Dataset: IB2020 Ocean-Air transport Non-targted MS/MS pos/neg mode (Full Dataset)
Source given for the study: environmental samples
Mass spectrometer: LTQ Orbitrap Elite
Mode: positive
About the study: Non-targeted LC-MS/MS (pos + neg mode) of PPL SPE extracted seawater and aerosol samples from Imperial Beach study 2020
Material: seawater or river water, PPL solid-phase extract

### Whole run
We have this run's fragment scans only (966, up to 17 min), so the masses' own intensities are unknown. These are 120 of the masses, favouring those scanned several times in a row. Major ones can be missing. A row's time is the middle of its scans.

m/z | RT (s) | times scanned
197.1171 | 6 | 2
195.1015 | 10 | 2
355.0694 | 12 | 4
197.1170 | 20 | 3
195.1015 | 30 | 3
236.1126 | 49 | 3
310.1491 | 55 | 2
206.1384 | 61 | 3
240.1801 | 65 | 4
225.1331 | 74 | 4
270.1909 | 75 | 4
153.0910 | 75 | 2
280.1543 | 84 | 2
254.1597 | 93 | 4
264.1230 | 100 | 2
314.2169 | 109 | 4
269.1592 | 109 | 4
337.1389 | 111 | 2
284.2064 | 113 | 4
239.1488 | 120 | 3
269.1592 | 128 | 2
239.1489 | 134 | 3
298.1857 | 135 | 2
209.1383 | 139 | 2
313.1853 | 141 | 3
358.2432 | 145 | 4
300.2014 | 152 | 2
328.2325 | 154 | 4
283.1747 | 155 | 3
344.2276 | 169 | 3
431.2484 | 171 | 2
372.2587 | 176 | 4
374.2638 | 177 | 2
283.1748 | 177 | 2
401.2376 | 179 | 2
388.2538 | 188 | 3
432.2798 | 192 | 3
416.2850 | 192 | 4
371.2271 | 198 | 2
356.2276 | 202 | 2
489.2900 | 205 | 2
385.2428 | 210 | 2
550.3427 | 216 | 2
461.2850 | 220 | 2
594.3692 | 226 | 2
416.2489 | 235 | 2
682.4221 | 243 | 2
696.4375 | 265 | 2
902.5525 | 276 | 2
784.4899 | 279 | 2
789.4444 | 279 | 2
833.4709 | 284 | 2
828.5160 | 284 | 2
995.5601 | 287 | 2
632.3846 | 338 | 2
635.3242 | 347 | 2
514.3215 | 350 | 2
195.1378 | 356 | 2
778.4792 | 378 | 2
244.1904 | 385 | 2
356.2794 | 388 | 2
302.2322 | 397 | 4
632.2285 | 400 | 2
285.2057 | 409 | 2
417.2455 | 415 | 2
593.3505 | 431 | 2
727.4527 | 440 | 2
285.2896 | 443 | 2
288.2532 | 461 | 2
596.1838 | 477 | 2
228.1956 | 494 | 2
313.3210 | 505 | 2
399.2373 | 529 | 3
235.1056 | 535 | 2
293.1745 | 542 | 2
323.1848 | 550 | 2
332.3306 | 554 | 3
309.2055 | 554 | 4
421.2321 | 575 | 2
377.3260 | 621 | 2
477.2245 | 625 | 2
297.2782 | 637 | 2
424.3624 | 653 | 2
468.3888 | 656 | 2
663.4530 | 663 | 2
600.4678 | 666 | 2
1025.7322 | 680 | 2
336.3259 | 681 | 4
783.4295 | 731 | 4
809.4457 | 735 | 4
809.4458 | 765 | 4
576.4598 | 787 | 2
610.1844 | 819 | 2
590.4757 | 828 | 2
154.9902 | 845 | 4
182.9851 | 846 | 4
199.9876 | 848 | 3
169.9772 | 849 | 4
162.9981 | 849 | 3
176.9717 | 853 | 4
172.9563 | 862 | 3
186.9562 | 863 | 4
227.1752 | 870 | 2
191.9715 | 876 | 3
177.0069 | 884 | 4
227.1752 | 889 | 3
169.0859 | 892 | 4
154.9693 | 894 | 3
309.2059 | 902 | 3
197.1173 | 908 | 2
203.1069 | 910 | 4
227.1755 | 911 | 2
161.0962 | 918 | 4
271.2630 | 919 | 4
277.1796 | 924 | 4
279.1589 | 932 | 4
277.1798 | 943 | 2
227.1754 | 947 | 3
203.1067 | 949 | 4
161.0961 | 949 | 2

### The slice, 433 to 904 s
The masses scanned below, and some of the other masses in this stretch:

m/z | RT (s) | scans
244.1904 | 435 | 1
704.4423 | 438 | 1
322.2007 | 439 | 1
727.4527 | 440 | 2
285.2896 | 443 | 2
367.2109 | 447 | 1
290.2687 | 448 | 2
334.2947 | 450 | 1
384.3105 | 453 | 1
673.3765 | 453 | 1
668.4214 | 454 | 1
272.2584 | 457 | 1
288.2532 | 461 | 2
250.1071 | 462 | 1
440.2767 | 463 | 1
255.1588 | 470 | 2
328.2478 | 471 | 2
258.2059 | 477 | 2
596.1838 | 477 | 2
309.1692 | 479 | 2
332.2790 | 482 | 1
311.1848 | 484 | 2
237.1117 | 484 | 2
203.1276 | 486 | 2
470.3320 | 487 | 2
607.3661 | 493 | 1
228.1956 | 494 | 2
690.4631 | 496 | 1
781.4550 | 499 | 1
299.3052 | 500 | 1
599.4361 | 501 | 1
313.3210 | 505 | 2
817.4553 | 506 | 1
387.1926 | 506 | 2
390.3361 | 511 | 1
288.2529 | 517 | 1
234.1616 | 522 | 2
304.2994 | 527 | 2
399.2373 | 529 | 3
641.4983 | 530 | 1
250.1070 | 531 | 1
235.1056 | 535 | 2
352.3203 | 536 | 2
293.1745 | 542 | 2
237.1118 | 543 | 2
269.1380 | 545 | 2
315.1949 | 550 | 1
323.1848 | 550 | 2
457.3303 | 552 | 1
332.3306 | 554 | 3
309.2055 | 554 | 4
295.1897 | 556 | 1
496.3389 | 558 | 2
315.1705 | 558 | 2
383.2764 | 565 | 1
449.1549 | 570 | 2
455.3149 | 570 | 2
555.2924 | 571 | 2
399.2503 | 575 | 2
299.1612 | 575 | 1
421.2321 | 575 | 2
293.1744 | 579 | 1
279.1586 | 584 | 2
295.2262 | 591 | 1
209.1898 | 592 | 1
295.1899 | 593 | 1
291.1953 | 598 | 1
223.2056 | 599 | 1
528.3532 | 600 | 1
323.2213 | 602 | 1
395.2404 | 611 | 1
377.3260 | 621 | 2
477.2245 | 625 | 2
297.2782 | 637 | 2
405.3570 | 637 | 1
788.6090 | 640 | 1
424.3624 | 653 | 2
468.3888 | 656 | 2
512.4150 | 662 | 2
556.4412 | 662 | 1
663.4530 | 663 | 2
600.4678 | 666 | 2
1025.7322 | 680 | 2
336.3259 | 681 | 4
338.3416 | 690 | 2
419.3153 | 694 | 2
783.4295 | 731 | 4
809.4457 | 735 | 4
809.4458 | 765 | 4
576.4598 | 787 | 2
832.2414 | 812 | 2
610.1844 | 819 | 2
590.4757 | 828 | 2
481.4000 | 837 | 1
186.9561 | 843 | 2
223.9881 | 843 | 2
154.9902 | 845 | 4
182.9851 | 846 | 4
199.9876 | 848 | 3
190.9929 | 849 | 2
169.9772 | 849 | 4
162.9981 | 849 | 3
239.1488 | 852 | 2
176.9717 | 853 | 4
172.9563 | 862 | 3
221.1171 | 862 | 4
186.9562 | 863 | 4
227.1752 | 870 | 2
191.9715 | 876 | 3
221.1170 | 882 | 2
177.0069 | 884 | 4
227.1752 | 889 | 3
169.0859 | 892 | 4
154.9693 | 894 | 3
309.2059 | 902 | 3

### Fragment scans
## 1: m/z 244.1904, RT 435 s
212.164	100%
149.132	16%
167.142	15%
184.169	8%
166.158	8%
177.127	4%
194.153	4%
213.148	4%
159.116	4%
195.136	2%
Likely formula C13H25NO3 ([M+H]+, ion C13H26NO3+). Confidence 0.98. Likely class: Fatty Acyls.
Peaks: 149.132 C11H17+; 166.158 C11H20N+ (loss of C2H6O3); 167.142 C11H19O+ (loss of C2H7NO2); 177.127 C12H17O+; 184.169 C11H22NO+ (loss of C2H4O2); 194.153 C12H20NO+; 212.164 C12H22NO2+ (loss of CH4O)

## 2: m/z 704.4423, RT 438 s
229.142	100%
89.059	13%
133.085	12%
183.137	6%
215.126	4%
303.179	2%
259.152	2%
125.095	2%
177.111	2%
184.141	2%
Likely formula C32H62O15 ([M+NH4]+, ion C32H66NO15+). Confidence 0.99.
Possible structures for C32H62O15 [M+NH4]+ (probability): COC(=O)CCCCCCCC(=O)OCCOCCOCCOCCOCCOCCOCCOCCOCCOCCOCCO (in silico): 0.16; not listed: 0.84
Peaks: 89.059 C4H9O2+; 133.085 C6H13O3+; 183.137 C11H19O2+; 229.142 C12H21O4+

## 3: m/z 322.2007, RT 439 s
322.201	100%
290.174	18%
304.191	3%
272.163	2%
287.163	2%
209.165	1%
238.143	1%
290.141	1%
Likely formula C18H27NO4 ([M+H]+, ion C18H28NO4+). Confidence 0.89.
Possible structures for C18H27NO4 [M+H]+ (probability): CCCC(=C1C(=O)CC(C)(C)C(C(=O)OC)C1=O)N1CCCC1: 0.33; CCCC(=O)C1=C(N2CCCC2)CC(C)(C)C(C(=O)OC)C1=O: 0.08; not listed: 0.59
Peaks: 238.143 C13H20NO3+ (loss of C5H8O); 272.163 C17H22NO2+; 287.163 C18H23O3+ (loss of H2O + NH3); 290.174 C17H24NO3+ (loss of CH4O); 322.201 precursor

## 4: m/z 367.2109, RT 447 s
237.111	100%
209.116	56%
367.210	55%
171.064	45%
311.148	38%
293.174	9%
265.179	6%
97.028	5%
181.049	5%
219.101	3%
Ion formula probably C20H31O6+. Confidence 0.71.
Peaks: 97.028 C5H5O2+; 171.064 C8H11O4+; 181.049 C9H9O4+; 209.116 C12H17O3+; 237.111 C13H17O4+; 265.179 C16H25O3+; 293.174 C17H25O4+ (loss of C3H6O2); 311.148 C16H23O6+ (loss of C4H8); 367.210 precursor

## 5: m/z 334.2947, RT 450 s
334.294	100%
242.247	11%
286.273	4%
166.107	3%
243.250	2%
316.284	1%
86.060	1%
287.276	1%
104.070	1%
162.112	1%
Likely formula C18H39NO4 ([M+H]+, ion C18H40NO4+). Confidence 0.91.
Possible structures for C18H39NO4 [M+H]+ (probability): CCCCCCCCCCCC[N+]([O-])(CCO)CCOCCO (in silico): 0.12; 3-[2,3-dihydroxypropyl(dodecyl)amino]propane-1,2-diol, CCCCCCCCCCCCN(CC(O)CO)CC(O)CO: 0.11; not listed: 0.77
Peaks: 86.060 C4H8NO+; 104.070 C4H10NO2+; 162.112 C7H16NO3+; 166.107 C6H16NO4+; 242.247 C15H32NO+ (loss of C3H8O3); 286.273 C17H36NO2+ (loss of CH4O2); 316.284 C18H38NO3+ (loss of H2O); 334.294 precursor

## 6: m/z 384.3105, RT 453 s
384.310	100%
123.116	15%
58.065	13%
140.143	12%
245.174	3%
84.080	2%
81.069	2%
Composition C22H42NO4+; not identified further. Confidence 1.00.
Peaks: 58.065 C3H8N+; 81.069 C6H9+; 84.080 C5H10N+; 123.116 C9H15+; 140.143 C9H18N+; 245.174 C13H25O4+; 384.310 precursor

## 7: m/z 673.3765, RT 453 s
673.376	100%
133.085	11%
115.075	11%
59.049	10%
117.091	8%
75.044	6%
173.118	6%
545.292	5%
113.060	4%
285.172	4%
Low-mass fragments fit 133.085 C6H13O3+, 117.091 C6H13O2+, 115.075 C6H11O2+. Often a marker: 133.085 (polyethylene glycol unit); isomers are possible.

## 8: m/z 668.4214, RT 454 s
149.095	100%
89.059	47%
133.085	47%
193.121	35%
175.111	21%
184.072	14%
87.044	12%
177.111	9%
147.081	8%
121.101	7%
Low-mass fragments fit 149.095 C10H13O+, 133.085 C6H13O3+, 121.101 C9H13+, 89.059 C4H9O2+, 87.044 C4H7O2+. Often a marker: 133.085 (polyethylene glycol unit), 89.059 (polyethylene glycol unit); isomers are possible. Ranked ion formulas (unconfirmed): C32H62NO13+, score 0.44.

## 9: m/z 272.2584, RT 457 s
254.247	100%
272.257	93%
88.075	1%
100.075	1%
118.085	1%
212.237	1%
Likely formula C16H33NO2 ([M+H]+, ion C16H34NO2+). Confidence 0.98.
Peaks: 254.247 C16H32NO+ (loss of H2O); 272.257 precursor

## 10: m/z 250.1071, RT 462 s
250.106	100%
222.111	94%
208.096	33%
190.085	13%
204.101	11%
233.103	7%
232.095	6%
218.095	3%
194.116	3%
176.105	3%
Composition C13H16NO4+; not identified further. Confidence 0.99.
Peaks: 190.085 C11H12NO2+ (loss of C2H4O2); 204.101 C12H14NO2+ (loss of CH2O2); 208.096 C11H14NO3+ (loss of C2H2O); 222.111 C12H16NO3+ (loss of CO); 232.095 C13H14NO3+ (loss of H2O); 250.106 precursor

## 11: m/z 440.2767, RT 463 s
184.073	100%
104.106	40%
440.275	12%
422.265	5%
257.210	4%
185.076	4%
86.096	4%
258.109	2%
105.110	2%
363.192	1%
[M+H]+ of LPC 12:0, C20H42NO7P (rule-based lipid annotation).
Peaks: 104.106 C5H14NO+; 184.073 C5H15NO4P+; 257.210 C15H29O3+; 422.265 C20H41NO6P+ (loss of H2O); 440.275 precursor

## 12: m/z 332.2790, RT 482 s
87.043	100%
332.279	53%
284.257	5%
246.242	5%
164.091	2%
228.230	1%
Ion formula probably C18H38NO4+. Confidence 0.65.
Peaks: 87.043 C4H7O2+; 246.242 C14H32NO2+ (loss of C4H6O2); 284.257 C17H34NO2+ (loss of CH4O2); 332.279 precursor

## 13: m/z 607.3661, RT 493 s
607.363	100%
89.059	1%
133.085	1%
Likely formula C28H56O12 ([M+Na]+, ion C28H56NaO12+). Another ion of the same compound would help confirm this. Confidence 0.93.
Peaks: 89.059 C4H9O2+; 133.085 C6H13O3+; 607.363 precursor

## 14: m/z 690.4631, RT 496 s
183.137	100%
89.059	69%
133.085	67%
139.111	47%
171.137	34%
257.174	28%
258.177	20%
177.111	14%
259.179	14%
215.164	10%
Likely formula C32H64O14 ([M+NH4]+, ion C32H68NO14+). Confidence 0.96. Likely class: Fatty Acyls.
Peaks: 89.059 C4H9O2+; 133.085 C6H13O3+; 139.111 C9H15O+; 171.137 C10H19O2+; 177.111 C8H17O4+; 183.137 C11H19O2+; 215.164 C12H23O3+; 257.174 C14H25O4+

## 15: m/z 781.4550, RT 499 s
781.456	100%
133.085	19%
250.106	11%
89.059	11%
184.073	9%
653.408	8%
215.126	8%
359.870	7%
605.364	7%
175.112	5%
Low-mass fragments fit 133.085 C6H13O3+, 89.059 C4H9O2+. Often a marker: 133.085 (polyethylene glycol unit), 89.059 (polyethylene glycol unit); isomers are possible.

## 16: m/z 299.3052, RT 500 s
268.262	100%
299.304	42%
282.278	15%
Likely formula C18H38N2O ([M+H]+, ion C18H39N2O+). Confidence 1.00.
Possible structures for C18H38N2O [M+H]+ (probability): N-[3-(methylamino)propyl]tetradecanamide, CCCCCCCCCCCCCC(=O)NCCCNC: 0.44; not listed: 0.56
Peaks: 268.262 C17H34NO+ (loss of CH5N); 282.278 C18H36NO+ (loss of NH3); 299.304 precursor

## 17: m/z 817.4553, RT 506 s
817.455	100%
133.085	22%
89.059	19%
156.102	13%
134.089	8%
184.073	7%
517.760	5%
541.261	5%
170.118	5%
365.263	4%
Low-mass fragments fit 156.102 C8H14NO2+, 133.085 C6H13O3+, 89.059 C4H9O2+. Often a marker: 133.085 (polyethylene glycol unit), 89.059 (polyethylene glycol unit); isomers are possible.

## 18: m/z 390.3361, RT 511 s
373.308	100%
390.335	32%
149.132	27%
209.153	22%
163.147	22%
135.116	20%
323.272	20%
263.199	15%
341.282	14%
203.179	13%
Composition C25H44NO2+; not identified further. Confidence 1.00.
Peaks: 135.116 C10H15+; 149.132 C11H17+; 163.147 C12H19+; 203.179 C15H23+; 209.153 C13H21O2+; 263.199 C17H27O2+; 323.272 C24H35+; 341.282 C24H37O+; 373.308 C25H41O2+ (loss of NH3); 390.335 precursor

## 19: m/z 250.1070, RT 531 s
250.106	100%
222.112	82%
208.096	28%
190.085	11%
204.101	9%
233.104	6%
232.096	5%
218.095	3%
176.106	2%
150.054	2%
Composition C13H16NO4+; not identified further. Confidence 0.99.
Peaks: 190.085 C11H12NO2+ (loss of C2H4O2); 204.101 C12H14NO2+ (loss of CH2O2); 208.096 C11H14NO3+ (loss of C2H2O); 222.112 C12H16NO3+ (loss of CO); 232.096 C13H14NO3+ (loss of H2O); 250.106 precursor

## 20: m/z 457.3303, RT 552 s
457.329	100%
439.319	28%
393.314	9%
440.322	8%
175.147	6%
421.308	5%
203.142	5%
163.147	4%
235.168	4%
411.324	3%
Composition C29H45O4+; not identified further. Confidence 1.00.
Peaks: 163.147 C12H19+; 175.147 C13H19+; 203.142 C14H19O+; 235.168 C15H23O2+; 393.314 C28H41O+ (loss of CH2O2 + H2O); 411.324 C28H43O2+ (loss of CH2O2); 421.308 C29H41O2+ (loss of 2 H2O); 439.319 C29H43O3+ (loss of H2O); 457.329 precursor

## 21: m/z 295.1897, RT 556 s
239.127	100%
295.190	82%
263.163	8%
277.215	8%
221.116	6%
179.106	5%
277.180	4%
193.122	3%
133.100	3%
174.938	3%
Likely formula C17H26O4 ([M+H]+, ion C17H27O4+). Confidence 0.80.
Possible structures for C17H26O4 [M+H]+ (probability): CC(C)COC(=O)C1C2CC3C1OC(=O)C3(C)C2C(C)C: 0.05; CC(C)COC(=O)C1C2CC3C(C(=O)OC31C)C2C(C)C: 0.04; CC(C)CC12CCC3C(C)CCC4CC(=O)OC(O1)C43O2: 0.04; not listed: 0.87
Peaks: 179.106 C11H15O2+; 221.116 C13H17O3+ (loss of C4H10O); 239.127 C13H19O4+ (loss of C4H8); 263.163 C16H23O3+ (loss of CH4O); 295.190 precursor

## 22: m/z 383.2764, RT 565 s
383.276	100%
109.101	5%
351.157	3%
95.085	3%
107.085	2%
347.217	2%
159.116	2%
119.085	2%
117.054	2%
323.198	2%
Composition C20H40NaO5+; not identified further. Another ion of the same compound would help confirm this. Confidence 0.95.
Peaks: 95.085 C7H11+; 107.085 C8H11+; 109.101 C8H13+; 117.054 C5H9O3+; 119.085 C9H11+; 159.116 C12H15+; 383.276 precursor

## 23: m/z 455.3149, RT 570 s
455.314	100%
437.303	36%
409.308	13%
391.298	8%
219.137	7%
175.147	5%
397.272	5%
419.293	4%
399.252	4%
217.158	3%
Composition C29H43O4+; not identified further. Confidence 0.99.
Peaks: 175.147 C13H19+; 217.158 C15H21O+; 219.137 C14H19O2+; 391.298 C28H39O+ (loss of CH2O2 + H2O); 397.272 C26H37O3+ (loss of C3H6O); 409.308 C28H41O2+ (loss of CH2O2); 419.293 C29H39O2+ (loss of 2 H2O); 437.303 C29H41O3+ (loss of H2O); 455.314 precursor

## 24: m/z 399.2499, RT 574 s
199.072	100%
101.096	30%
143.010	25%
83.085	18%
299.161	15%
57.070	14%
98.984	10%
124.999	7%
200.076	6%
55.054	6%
Putatively Tri(butoxyethyl)phosphate (C18H39O7P, [M+H]+): CCCCOCCOP(=O)(OCCOCCCC)OCCOCCCC.
Peaks: 57.070 C4H9+; 83.085 C6H11+; 98.984 H4O4P+; 101.096 C6H13O+; 124.999 C2H6O4P+; 143.010 C2H8O5P+; 199.072 C6H16O5P+; 299.161 C12H28O6P+

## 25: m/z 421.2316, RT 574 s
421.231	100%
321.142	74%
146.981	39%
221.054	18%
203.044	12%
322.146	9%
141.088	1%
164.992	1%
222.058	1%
Elutes with scan 24, and together they fit one molecule, C18H39O7P, as [M+H]+ there and [M+Na]+ here. That would make the ion C18H39NaO7P+.
Possible structures for C18H39O7P [M+Na]+ (probability): Tri(butoxyethyl)phosphate, CCCCOCCOP(=O)(OCCOCCCC)OCCOCCCC: 0.17; not listed: 0.83
Peaks: 146.981 C2H5NaO4P+; 203.044 C6H13NaO4P+; 221.054 C6H15NaO5P+; 321.142 C12H27NaO6P+; 421.231 precursor

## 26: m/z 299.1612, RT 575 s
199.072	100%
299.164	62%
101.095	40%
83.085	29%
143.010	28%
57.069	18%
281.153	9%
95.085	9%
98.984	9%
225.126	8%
Tentative: Bis(2-butoxyethyl) hydrogen phosphate (C12H27O6P, [M+H]+), CCCCOCCOP(=O)(O)OCCOCCCC, or a close isomer.
Peaks: 57.069 C4H9+; 83.085 C6H11+; 98.984 H4O4P+; 101.095 C6H13O+; 143.010 C2H8O5P+; 199.072 C6H16O5P+

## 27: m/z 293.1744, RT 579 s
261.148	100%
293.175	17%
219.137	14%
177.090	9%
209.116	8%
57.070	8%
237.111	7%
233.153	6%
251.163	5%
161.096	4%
Likely formula C17H24O4 ([M+H]+, ion C17H25O4+). Confidence 0.83.
Peaks: 57.070 C4H9+; 161.096 C11H13O+; 177.090 C11H13O2+; 209.116 C12H17O3+ (loss of C5H8O); 219.137 C14H19O2+ (loss of C3H6O2); 233.153 C15H21O2+ (loss of C2H4O2); 237.111 C13H17O4+ (loss of C4H8); 251.163 C15H23O3+ (loss of C2H2O); 261.148 C16H21O3+ (loss of CH4O); 293.175 precursor

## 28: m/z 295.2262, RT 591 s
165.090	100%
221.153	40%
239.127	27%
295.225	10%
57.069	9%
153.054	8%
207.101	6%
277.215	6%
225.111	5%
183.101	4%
Composition C18H31O3+; not identified further. Confidence 0.99.
Peaks: 57.069 C4H9+; 153.054 C8H9O3+; 165.090 C10H13O2+; 183.101 C10H15O3+; 221.153 C14H21O2+ (loss of C4H10O); 277.215 C18H29O2+ (loss of H2O); 295.225 precursor

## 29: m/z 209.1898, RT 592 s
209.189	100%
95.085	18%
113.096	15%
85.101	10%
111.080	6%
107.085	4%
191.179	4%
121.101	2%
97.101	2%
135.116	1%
Composition C14H25O+; not identified further. Confidence 1.00.
Peaks: 85.101 C6H13+; 95.085 C7H11+; 97.101 C7H13+; 107.085 C8H11+; 111.080 C7H11O+ (loss of C7H14); 113.096 C7H13O+ (loss of C7H12); 121.101 C9H13+ (loss of C5H12O); 135.116 C10H15+ (loss of C4H10O); 191.179 C14H23+ (loss of H2O); 209.189 precursor

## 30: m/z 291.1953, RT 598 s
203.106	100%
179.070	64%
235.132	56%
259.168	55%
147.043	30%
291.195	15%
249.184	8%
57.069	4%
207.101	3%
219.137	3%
Composition C18H27O3+; not identified further. Confidence 1.00.
Peaks: 57.069 C4H9+; 147.043 C9H7O2+; 179.070 C10H11O3+; 203.106 C13H15O2+ (loss of C5H12O); 235.132 C14H19O3+ (loss of C4H8); 249.184 C16H25O2+ (loss of C2H2O); 259.168 C17H23O2+ (loss of CH4O); 291.195 precursor

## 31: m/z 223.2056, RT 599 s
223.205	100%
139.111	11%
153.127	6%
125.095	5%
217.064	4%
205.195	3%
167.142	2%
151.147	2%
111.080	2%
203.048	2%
Likely formula C15H26O ([M+H]+, ion C15H27O+). Confidence 0.97.
Peaks: 111.080 C7H11O+; 125.095 C8H13O+ (loss of C7H14); 139.111 C9H15O+ (loss of C6H12); 151.147 C11H19+ (loss of C4H8O); 153.127 C10H17O+ (loss of C5H10); 167.142 C11H19O+ (loss of C4H8); 205.195 C15H25+ (loss of H2O); 223.205 precursor

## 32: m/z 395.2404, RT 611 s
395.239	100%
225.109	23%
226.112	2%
Composition C20H36NaO6+; not identified further. Confidence 0.98.
Peaks: 225.109 C10H18NaO4+; 395.239 precursor

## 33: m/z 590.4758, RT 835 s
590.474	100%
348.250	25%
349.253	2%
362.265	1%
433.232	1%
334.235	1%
Likely formula C34H65NO5 ([M+Na]+, ion C34H65NNaO5+). Confidence 0.99.
Peaks: 348.250 C19H35NNaO3+; 362.265 C20H37NNaO3+; 590.474 precursor

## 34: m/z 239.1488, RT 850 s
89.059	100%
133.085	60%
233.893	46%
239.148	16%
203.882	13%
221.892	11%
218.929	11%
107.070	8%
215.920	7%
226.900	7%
Likely formula C10H22O6 ([M+H]+, ion C10H23O6+). Confidence 0.92.
Possible structures for C10H22O6 [M+H]+ (probability): pentaethylene glycol, OCCOCCOCCOCCOCCO: 0.32; not listed: 0.68
Peaks: 89.059 C4H9O2+; 107.070 C4H11O3+; 133.085 C6H13O3+; 239.148 precursor

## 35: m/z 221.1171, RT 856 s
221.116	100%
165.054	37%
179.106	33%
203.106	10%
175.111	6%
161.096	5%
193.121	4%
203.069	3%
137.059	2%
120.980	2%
Composition C13H17O3+; not identified further. Confidence 1.00.
Peaks: 137.059 C8H9O2+ (loss of C5H8O); 161.096 C11H13O+ (loss of C2H4O2); 165.054 C9H9O3+ (loss of C4H8); 175.111 C12H15O+ (loss of CH2O2); 179.106 C11H15O2+ (loss of C2H2O); 193.121 C12H17O2+ (loss of CO); 203.106 C13H15O2+ (loss of H2O); 221.116 precursor

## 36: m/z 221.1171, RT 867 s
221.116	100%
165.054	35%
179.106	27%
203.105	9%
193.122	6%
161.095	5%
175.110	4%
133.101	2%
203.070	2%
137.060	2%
Composition C13H17O3+; not identified further. Confidence 1.00.
Peaks: 133.101 C10H13+ (loss of C3H4O3); 137.060 C8H9O2+ (loss of C5H8O); 161.095 C11H13O+ (loss of C2H4O2); 165.054 C9H9O3+ (loss of C4H8); 175.110 C12H15O+ (loss of CH2O2); 179.106 C11H15O2+ (loss of C2H2O); 193.122 C12H17O2+ (loss of CO); 203.105 C13H15O2+ (loss of H2O); 221.116 precursor

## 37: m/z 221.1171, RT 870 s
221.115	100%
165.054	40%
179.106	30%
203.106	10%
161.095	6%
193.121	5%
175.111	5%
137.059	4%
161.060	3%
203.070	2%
Composition C13H17O3+; not identified further. Confidence 1.00.
Peaks: 137.059 C8H9O2+ (loss of C5H8O); 161.060 C10H9O2+ (loss of C3H8O); 161.095 C11H13O+ (loss of C2H4O2); 165.054 C9H9O3+ (loss of C4H8); 175.111 C12H15O+ (loss of CH2O2); 179.106 C11H15O2+ (loss of C2H2O); 193.121 C12H17O2+ (loss of CO); 203.106 C13H15O2+ (loss of H2O); 221.115 precursor

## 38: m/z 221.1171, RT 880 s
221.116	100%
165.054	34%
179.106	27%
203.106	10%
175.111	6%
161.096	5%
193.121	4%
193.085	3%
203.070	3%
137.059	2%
Composition C13H17O3+; not identified further. Confidence 1.00.
Peaks: 137.059 C8H9O2+ (loss of C5H8O); 161.096 C11H13O+ (loss of C2H4O2); 165.054 C9H9O3+ (loss of C4H8); 175.111 C12H15O+ (loss of CH2O2); 179.106 C11H15O2+ (loss of C2H2O); 193.085 C11H13O3+ (loss of C2H4); 193.121 C12H17O2+ (loss of CO); 203.106 C13H15O2+ (loss of H2O); 221.116 precursor

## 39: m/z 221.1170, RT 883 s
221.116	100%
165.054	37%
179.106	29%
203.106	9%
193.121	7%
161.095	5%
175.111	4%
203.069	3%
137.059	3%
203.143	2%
Composition C13H17O3+; not identified further. Confidence 1.00.
Peaks: 137.059 C8H9O2+ (loss of C5H8O); 161.095 C11H13O+ (loss of C2H4O2); 165.054 C9H9O3+ (loss of C4H8); 175.111 C12H15O+ (loss of CH2O2); 179.106 C11H15O2+ (loss of C2H2O); 193.121 C12H17O2+ (loss of CO); 203.106 C13H15O2+ (loss of H2O); 221.116 precursor

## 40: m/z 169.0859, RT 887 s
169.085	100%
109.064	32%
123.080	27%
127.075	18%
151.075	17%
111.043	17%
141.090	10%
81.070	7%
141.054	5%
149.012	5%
Likely formula C9H12O3 ([M+H]+, ion C9H13O3+). Confidence 0.85.
Possible structures for C9H12O3 [M+H]+ (probability): 3-methyl-2-(3-oxobutyl)-2H-furan-5-one, CC(=O)CCC1OC(=O)C=C1C: 0.11; 3,5-dimethyl-5-(2-oxopropyl)furan-2-one, CC(=O)CC1(C)C=C(C)C(=O)O1: 0.04; 8-oxaspiro[4.5]decane-7,9-dione, O=C1CC2(CCCC2)CC(=O)O1: 0.03; not listed: 0.82
Peaks: 81.070 C6H9+ (loss of C3H4O3); 109.064 C7H9O+ (loss of C2H4O2); 111.043 C6H7O2+ (loss of C3H6O); 123.080 C8H11O+ (loss of CH2O2); 127.075 C7H11O2+ (loss of C2H2O); 141.054 C7H9O3+ (loss of C2H4); 141.090 C8H13O2+ (loss of CO); 151.075 C9H11O2+ (loss of H2O); 169.085 precursor

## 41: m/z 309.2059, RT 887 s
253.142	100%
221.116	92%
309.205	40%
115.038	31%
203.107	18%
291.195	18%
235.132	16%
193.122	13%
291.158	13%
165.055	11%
Ion formula probably C18H29O4+. Confidence 0.83.
Peaks: 115.038 C5H7O3+; 165.055 C9H9O3+; 193.122 C12H17O2+; 221.116 C13H17O3+ (loss of C5H12O); 235.132 C14H19O3+ (loss of C4H10O); 253.142 C14H21O4+ (loss of C4H8); 291.195 C18H27O3+ (loss of H2O); 309.205 precursor

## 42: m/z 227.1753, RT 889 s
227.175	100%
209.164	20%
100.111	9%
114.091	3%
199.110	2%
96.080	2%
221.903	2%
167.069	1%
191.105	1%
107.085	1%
Likely formula C12H22N2O2 ([M+H]+, ion C12H23N2O2+). Confidence 0.90.
Possible structures for C12H22N2O2 [M+H]+ (probability): 1,8-diazacyclotetradeca-7,14-diene-7,14-diol, OC1=NCCCCCC(O)=NCCCCC1: 0.27; 1,8-diazacyclotetradecane-2,7-dione, O=C1CCCCC(=O)NCCCCCCN1: 0.11; 6-(3,4,5,6-tetrahydro-2H-azepin-7-ylamino)hexanoic acid, O=C(O)CCCCCNC1=NCCCCC1: 0.06; not listed: 0.56
Peaks: 96.080 C6H10N+; 100.111 C6H14N+; 114.091 C6H12NO+; 209.164 C12H21N2O+ (loss of H2O); 227.175 precursor

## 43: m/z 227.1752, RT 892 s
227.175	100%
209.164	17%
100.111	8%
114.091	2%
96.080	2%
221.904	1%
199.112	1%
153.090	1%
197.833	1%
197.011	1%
Likely formula C12H22N2O2 ([M+H]+, ion C12H23N2O2+). Confidence 0.91.
Possible structures for C12H22N2O2 [M+H]+ (probability): 1,8-diazacyclotetradeca-7,14-diene-7,14-diol, OC1=NCCCCCC(O)=NCCCCC1: 0.27; 1,8-diazacyclotetradecane-2,7-dione, O=C1CCCCC(=O)NCCCCCCN1: 0.11; 6-(3,4,5,6-tetrahydro-2H-azepin-7-ylamino)hexanoic acid, O=C(O)CCCCCNC1=NCCCCC1: 0.06; not listed: 0.56
Peaks: 96.080 C6H10N+; 100.111 C6H14N+; 114.091 C6H12NO+; 153.090 C9H13O2+ (loss of C3H10N2); 209.164 C12H21N2O+ (loss of H2O); 227.175 precursor

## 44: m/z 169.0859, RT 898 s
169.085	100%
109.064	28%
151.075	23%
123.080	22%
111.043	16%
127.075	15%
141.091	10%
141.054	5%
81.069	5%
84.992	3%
Likely formula C9H12O3 ([M+H]+, ion C9H13O3+). Confidence 0.85.
Possible structures for C9H12O3 [M+H]+ (probability): 3-methyl-2-(3-oxobutyl)-2H-furan-5-one, CC(=O)CCC1OC(=O)C=C1C: 0.11; 3,5-dimethyl-5-(2-oxopropyl)furan-2-one, CC(=O)CC1(C)C=C(C)C(=O)O1: 0.04; 8-oxaspiro[4.5]decane-7,9-dione, O=C1CC2(CCCC2)CC(=O)O1: 0.03; not listed: 0.82
Peaks: 81.069 C6H9+ (loss of C3H4O3); 84.992 C3HO3+ (loss of C6H12); 109.064 C7H9O+ (loss of C2H4O2); 111.043 C6H7O2+ (loss of C3H6O); 123.080 C8H11O+ (loss of CH2O2); 127.075 C7H11O2+ (loss of C2H2O); 141.054 C7H9O3+ (loss of C2H4); 141.091 C8H13O2+ (loss of CO); 151.075 C9H11O2+ (loss of H2O); 169.085 precursor

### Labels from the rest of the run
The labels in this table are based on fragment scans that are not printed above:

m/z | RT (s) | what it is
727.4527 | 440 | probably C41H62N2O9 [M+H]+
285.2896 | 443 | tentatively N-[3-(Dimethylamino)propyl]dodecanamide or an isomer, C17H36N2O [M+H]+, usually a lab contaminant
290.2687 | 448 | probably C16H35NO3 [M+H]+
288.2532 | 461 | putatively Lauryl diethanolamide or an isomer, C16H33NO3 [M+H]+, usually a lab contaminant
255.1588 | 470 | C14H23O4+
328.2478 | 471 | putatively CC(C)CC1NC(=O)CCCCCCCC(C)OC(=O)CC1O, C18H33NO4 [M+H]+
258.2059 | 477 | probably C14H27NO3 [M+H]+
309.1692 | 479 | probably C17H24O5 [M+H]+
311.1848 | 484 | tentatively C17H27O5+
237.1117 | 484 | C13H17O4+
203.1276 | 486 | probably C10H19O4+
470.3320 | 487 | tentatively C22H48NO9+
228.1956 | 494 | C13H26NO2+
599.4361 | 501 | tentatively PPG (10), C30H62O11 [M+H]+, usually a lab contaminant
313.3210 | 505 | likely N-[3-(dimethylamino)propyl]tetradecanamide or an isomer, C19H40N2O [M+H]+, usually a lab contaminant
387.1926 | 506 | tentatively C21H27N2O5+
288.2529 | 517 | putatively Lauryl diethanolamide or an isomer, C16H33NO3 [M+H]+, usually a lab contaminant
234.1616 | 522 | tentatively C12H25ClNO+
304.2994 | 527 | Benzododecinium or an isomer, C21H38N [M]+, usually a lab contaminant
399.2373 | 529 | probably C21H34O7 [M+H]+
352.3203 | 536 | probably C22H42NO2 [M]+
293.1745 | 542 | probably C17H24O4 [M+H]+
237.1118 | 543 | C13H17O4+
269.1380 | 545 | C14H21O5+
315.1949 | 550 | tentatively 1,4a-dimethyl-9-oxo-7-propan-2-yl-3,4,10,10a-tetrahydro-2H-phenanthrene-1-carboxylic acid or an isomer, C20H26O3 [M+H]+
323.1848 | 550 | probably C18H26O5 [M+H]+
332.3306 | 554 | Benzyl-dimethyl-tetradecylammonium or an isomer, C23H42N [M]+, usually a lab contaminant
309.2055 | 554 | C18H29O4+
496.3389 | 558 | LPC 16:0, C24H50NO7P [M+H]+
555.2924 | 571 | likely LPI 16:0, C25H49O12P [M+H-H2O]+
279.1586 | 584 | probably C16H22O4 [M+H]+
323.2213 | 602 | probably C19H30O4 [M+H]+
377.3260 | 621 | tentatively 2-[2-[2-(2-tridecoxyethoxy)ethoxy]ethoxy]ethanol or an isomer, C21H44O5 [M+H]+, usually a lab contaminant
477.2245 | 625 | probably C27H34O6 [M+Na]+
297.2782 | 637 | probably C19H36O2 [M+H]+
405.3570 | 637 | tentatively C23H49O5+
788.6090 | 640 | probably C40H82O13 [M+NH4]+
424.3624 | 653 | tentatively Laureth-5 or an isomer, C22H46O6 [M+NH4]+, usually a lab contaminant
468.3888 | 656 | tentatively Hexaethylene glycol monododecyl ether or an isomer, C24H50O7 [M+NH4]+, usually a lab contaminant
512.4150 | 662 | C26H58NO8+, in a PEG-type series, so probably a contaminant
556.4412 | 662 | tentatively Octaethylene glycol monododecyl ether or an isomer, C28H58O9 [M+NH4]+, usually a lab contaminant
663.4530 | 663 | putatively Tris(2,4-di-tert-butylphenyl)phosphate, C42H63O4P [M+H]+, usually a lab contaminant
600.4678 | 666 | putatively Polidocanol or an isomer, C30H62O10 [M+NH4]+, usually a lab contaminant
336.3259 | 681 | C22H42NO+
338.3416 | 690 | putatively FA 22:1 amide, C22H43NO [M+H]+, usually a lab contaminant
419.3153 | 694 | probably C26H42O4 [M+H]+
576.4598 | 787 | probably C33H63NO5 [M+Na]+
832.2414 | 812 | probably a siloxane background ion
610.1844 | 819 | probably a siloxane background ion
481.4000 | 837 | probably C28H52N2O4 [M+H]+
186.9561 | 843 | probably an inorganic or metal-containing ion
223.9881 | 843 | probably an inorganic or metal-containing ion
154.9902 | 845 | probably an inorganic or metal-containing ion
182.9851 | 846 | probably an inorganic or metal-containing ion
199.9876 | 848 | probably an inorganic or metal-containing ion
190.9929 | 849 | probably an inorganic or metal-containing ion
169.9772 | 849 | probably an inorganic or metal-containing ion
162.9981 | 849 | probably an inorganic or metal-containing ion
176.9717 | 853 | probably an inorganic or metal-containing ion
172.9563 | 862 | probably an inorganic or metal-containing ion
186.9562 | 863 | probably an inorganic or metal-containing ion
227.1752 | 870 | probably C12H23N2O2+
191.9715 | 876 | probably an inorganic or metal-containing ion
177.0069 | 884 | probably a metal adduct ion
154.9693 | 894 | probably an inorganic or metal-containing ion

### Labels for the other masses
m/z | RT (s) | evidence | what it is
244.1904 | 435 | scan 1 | probably C13H25NO3 [M+H]+
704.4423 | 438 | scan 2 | probably C32H62O15 [M+NH4]+
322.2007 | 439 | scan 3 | probably C18H27NO4 [M+H]+
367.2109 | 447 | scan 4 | tentatively C20H31O6+
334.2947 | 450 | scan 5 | probably C18H39NO4 [M+H]+
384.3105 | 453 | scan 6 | C22H42NO4+
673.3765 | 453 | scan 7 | unlabelled
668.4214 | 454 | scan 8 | unlabelled
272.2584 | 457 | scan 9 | probably C16H33NO2 [M+H]+
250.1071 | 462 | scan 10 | C13H16NO4+
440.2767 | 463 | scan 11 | LPC 12:0, C20H42NO7P [M+H]+
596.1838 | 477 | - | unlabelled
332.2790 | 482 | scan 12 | tentatively C18H38NO4+
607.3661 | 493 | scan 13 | probably C28H56O12 [M+Na]+
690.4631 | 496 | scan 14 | probably C32H64O14 [M+NH4]+
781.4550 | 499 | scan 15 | unlabelled
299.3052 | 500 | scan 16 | probably C18H38N2O [M+H]+
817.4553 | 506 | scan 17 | unlabelled
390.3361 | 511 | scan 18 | C25H44NO2+
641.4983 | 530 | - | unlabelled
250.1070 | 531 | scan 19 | C13H16NO4+
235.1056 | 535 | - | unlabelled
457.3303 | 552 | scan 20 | C29H45O4+
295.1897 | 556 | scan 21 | probably C17H26O4 [M+H]+
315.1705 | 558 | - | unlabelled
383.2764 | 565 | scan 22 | probably C20H40NaO5+
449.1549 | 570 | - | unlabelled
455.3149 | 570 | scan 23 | C29H43O4+
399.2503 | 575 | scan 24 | putatively Tri(butoxyethyl)phosphate, C18H39O7P [M+H]+, usually a lab contaminant
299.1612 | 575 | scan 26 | tentatively Bis(2-butoxyethyl) hydrogen phosphate or an isomer, C12H27O6P [M+H]+, usually a lab contaminant
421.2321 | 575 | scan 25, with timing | probably [M+Na]+ of the molecule that gives 399.2503 (putatively Tri(butoxyethyl)phosphate), usually a lab contaminant
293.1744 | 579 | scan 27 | probably C17H24O4 [M+H]+
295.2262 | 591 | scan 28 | C18H31O3+
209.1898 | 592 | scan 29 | C14H25O+
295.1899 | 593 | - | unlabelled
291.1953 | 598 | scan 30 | C18H27O3+
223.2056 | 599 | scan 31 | probably C15H26O [M+H]+
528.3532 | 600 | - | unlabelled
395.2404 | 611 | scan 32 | C20H36NaO6+
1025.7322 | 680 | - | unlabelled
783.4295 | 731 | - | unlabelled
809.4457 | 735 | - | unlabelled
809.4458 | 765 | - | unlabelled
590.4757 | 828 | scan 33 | probably C34H65NO5 [M+Na]+
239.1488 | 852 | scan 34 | probably C10H22O6 [M+H]+
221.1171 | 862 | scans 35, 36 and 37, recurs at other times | C13H17O3+ (perhaps background, or a peak's tail)
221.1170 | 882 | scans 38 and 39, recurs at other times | C13H17O3+ (perhaps background, or a peak's tail)
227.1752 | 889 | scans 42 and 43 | probably C12H22N2O2 [M+H]+
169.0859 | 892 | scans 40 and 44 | probably C9H12O3 [M+H]+
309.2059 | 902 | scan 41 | tentatively C18H29O4+

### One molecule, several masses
- At 575 s, 2 masses probably come from one molecule, putatively Tri(butoxyethyl)phosphate (C18H39O7P), usually a lab contaminant: 399.2503 [M+H]+ and 421.2321 [M+Na]+.